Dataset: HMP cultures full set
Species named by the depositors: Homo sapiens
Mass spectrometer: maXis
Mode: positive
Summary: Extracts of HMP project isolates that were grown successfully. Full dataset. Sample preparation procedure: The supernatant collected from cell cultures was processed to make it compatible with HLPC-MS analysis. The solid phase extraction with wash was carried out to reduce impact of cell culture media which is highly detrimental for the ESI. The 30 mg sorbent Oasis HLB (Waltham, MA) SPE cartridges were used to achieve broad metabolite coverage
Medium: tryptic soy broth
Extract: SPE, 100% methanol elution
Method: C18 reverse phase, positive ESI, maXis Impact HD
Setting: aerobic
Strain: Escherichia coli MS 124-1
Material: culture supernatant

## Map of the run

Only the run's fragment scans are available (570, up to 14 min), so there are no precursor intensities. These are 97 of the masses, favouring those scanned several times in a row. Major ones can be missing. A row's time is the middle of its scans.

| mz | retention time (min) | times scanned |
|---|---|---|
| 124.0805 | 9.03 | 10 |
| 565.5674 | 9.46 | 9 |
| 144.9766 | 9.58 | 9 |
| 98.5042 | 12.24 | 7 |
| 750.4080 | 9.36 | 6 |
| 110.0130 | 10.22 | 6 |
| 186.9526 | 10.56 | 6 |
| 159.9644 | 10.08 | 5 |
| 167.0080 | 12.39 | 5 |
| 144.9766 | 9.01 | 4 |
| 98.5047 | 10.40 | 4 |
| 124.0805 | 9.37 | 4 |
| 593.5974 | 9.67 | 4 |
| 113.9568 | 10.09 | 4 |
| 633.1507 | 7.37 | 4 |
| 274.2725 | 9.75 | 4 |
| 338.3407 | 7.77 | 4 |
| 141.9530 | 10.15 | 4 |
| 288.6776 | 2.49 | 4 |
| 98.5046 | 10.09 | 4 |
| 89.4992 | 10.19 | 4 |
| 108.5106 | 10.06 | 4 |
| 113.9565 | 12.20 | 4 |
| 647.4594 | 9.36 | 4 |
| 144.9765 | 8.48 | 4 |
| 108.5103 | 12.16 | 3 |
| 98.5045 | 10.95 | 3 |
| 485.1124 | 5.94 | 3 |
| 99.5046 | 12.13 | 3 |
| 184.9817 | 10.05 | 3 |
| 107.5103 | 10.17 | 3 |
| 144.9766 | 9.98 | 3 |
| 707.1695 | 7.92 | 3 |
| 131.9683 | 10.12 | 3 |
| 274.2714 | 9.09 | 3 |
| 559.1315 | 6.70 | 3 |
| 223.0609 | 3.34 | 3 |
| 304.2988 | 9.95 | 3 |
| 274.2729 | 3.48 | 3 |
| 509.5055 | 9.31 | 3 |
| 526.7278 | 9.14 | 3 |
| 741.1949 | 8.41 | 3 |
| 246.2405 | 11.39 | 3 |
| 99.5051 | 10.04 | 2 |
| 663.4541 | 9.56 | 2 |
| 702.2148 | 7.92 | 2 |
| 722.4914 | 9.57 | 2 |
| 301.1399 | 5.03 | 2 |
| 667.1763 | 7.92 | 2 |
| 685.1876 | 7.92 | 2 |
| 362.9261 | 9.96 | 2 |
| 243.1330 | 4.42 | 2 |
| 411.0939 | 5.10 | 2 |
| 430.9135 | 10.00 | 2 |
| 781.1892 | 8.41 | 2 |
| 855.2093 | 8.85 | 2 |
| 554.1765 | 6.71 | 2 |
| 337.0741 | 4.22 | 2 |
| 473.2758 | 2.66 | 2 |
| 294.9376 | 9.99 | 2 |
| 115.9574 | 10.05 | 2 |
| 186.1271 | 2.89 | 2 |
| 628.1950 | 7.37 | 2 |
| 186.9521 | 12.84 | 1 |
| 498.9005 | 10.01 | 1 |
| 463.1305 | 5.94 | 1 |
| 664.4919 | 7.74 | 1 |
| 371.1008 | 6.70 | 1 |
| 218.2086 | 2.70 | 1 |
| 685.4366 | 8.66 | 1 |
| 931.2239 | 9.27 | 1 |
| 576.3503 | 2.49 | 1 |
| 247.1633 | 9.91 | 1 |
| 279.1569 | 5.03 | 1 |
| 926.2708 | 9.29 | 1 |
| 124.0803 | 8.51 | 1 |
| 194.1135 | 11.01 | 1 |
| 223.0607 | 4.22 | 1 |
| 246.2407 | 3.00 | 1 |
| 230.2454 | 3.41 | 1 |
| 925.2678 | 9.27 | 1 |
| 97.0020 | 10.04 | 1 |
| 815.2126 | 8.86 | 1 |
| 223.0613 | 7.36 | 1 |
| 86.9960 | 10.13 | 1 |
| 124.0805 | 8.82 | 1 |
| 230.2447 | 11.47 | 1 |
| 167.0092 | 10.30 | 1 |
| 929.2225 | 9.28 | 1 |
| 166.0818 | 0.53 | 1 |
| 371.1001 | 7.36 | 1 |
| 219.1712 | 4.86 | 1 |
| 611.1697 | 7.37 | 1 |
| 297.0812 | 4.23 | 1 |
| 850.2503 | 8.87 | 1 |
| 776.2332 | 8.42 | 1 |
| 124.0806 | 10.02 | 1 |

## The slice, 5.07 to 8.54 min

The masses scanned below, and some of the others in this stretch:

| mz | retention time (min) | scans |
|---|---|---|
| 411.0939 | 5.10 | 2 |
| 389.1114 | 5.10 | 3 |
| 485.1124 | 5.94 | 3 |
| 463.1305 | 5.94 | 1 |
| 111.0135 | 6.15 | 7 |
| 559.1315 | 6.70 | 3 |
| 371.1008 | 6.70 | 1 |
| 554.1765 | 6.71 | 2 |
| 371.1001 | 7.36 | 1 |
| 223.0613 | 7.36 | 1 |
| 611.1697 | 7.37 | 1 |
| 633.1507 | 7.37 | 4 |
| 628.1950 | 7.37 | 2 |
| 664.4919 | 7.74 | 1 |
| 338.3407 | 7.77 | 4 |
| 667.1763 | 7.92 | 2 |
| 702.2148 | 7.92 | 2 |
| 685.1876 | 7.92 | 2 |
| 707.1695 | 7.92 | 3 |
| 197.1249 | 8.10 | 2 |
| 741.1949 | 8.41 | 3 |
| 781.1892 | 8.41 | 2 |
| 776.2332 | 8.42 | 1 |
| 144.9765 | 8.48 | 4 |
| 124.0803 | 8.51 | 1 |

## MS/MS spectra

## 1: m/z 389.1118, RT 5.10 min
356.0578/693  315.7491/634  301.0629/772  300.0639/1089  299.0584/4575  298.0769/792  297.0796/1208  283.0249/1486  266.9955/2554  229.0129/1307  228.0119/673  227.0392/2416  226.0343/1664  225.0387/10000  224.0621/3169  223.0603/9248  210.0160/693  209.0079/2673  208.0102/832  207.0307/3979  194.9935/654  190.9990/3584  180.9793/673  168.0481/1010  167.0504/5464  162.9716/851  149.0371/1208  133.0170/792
Best ion formula, uncertain: C20H16F3N2O3+. This scan alone may not settle the call. Estimated probability 0.83.
Peaks: 297.0796: C20H10FN2+; 227.0392: C13H5F2N2+; 223.0603: C12H8F3N+•; 168.0481: C8H6F2N2+•

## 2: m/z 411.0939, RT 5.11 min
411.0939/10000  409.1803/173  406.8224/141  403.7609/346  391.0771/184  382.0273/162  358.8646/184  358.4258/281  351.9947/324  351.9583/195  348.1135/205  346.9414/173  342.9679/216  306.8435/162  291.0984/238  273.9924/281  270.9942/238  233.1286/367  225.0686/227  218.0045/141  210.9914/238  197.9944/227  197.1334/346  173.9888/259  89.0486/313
Best ion formula, uncertain: C20H15F3N2NaO3+. This ion alone may not settle the call.

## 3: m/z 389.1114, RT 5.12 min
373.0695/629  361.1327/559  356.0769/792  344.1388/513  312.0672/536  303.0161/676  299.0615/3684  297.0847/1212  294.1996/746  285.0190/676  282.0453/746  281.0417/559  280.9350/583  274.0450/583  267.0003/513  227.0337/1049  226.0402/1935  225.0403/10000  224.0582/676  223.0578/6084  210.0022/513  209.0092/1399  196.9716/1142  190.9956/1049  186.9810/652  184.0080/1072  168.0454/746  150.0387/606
Reads as siloxane background ion. Estimated probability 0.72.

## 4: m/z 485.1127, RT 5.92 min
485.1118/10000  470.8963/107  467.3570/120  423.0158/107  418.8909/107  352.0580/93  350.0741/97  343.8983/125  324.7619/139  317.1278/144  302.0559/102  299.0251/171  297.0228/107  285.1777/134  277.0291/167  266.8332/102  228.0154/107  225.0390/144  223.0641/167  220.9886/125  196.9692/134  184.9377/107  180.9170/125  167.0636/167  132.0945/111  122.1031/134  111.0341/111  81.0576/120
Best ion formula, uncertain: C23H21F3N2NaO3S+. This ion alone may not settle the call. Estimated probability 0.74.
Peaks: 485.1118: precursor; 297.0228: C14H5F3N2NaO+; 111.0341: C5H4FN2+

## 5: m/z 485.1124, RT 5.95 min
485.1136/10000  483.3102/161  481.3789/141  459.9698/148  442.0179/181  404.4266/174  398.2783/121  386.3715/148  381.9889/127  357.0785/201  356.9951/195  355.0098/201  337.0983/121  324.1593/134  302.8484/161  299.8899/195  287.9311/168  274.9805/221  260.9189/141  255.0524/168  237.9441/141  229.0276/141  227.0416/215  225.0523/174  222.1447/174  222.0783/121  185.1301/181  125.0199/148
Best ion formula, uncertain: C23H21F3N2NaO3S+. This ion alone may not settle the call.

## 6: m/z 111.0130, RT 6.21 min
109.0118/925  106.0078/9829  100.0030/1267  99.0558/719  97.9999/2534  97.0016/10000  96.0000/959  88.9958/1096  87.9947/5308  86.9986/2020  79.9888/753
No annotation.

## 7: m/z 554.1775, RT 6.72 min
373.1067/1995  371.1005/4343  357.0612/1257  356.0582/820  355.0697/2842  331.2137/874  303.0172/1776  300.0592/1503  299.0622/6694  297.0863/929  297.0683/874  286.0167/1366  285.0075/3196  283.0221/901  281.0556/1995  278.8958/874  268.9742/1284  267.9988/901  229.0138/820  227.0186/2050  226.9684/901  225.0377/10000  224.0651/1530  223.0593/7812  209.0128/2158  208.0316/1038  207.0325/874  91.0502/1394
Reads as siloxane background ion. This scan alone may not settle the call. Estimated probability 0.93.

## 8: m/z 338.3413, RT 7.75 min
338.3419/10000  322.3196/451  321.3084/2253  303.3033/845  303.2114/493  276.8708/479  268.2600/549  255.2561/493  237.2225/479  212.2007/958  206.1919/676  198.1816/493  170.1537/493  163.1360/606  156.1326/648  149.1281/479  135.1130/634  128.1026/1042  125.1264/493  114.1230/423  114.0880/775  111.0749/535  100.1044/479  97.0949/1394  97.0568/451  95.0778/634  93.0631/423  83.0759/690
Best ion formula, uncertain: C22H44NO+.

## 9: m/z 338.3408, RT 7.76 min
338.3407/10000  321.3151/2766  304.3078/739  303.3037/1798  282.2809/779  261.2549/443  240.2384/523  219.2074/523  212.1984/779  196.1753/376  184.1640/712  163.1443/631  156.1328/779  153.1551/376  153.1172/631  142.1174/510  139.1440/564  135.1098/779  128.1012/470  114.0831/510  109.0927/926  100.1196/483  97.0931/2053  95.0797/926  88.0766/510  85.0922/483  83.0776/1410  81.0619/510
Best ion formula, uncertain: C22H44NO+.

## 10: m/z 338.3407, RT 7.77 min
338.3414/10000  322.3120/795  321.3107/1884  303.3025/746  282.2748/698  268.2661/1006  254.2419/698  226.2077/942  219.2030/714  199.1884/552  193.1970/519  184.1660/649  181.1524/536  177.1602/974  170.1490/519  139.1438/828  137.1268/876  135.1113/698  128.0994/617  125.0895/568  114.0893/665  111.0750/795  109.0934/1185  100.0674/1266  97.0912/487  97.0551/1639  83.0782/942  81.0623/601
Best ion formula, uncertain: C22H44NO+.

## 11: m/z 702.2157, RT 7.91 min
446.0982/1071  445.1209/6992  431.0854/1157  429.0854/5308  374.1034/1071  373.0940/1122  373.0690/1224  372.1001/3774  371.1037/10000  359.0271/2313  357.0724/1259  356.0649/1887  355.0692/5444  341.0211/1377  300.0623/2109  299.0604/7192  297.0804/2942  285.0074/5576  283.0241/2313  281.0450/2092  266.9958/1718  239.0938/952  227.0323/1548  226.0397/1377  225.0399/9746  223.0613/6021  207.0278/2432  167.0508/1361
Reads as siloxane background ion. This scan alone may not settle the call. Estimated probability 0.93.

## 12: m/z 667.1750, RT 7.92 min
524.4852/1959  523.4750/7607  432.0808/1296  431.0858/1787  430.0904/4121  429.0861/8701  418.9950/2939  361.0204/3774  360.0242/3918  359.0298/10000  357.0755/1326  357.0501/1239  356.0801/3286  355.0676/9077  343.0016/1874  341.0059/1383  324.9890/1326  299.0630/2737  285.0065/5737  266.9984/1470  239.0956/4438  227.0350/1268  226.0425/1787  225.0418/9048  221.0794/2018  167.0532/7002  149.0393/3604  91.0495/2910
Reads as siloxane background ion. Estimated probability 0.95.

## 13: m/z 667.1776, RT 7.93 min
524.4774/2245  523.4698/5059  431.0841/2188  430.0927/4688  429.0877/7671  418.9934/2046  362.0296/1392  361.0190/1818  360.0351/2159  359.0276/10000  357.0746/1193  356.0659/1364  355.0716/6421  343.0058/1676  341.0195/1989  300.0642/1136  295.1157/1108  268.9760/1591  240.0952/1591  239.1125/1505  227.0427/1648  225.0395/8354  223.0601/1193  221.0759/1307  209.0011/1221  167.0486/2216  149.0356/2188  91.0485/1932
Reads as siloxane background ion. This scan alone may not settle the call. Estimated probability 0.93.

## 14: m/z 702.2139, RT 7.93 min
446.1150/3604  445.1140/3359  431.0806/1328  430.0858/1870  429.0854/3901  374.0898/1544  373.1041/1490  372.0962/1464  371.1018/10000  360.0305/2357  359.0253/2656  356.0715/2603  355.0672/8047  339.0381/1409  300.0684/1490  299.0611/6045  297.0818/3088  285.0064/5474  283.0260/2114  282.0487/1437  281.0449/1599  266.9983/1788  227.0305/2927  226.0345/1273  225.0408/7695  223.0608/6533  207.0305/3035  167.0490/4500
Reads as siloxane background ion. This scan alone may not settle the call. Estimated probability 0.93.

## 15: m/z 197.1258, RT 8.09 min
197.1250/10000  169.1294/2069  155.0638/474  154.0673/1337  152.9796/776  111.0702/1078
Best ion formula, uncertain: C8H18N2NaO2+.

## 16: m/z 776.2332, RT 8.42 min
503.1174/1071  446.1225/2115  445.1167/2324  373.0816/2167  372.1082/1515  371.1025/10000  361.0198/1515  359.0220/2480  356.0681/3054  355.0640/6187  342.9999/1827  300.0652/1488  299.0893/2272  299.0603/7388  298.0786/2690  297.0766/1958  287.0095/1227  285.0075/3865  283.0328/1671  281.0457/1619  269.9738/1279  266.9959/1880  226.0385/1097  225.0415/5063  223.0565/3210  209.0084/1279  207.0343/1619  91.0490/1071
Reads as siloxane background ion. Estimated probability 0.95.

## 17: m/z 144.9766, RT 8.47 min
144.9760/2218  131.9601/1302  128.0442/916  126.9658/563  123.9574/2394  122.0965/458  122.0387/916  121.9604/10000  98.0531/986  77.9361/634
Reads as inorganic or metal-containing ion. Estimated probability 0.80.

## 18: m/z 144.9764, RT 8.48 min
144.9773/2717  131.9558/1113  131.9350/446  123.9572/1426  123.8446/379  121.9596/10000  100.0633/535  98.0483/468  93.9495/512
Reads as inorganic or metal-containing ion. Estimated probability 0.80.

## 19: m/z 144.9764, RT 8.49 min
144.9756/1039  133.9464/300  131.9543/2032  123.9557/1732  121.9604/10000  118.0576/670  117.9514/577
Reads as inorganic or metal-containing ion. Estimated probability 0.80.

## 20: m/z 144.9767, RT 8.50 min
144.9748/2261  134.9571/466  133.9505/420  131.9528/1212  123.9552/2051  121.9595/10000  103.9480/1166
Reads as inorganic or metal-containing ion. Estimated probability 0.80.

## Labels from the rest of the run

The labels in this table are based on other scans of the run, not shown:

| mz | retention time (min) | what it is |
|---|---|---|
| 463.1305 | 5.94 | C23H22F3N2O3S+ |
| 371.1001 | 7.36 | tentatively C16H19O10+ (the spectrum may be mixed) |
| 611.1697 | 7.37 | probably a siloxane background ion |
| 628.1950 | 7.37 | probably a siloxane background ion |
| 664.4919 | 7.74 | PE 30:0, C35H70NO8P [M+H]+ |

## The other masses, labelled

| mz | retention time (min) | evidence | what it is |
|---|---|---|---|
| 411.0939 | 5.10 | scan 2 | tentatively C20H15F3N2NaO3+ |
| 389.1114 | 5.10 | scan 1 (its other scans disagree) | tentatively C20H16F3N2O3+ |
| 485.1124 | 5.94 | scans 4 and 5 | tentatively C23H21F3N2NaO3S+ |
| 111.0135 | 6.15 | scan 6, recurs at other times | unknown (perhaps background, or a peak's tail) |
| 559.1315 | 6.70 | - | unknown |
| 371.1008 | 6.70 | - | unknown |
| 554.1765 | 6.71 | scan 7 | probably a siloxane background ion |
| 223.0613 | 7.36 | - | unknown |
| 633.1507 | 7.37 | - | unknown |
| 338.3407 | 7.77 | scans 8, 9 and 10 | tentatively C22H44NO+ |
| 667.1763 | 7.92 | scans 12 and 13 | probably a siloxane background ion |
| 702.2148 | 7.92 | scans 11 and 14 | probably a siloxane background ion |
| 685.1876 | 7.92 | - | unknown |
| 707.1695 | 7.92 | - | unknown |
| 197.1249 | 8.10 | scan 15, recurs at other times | tentatively C8H18N2NaO2+ (perhaps background, or a peak's tail) |
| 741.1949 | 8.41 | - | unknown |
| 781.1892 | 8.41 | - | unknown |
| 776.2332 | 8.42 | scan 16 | probably a siloxane background ion |
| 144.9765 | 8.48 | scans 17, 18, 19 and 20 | probably an inorganic or metal-containing ion |
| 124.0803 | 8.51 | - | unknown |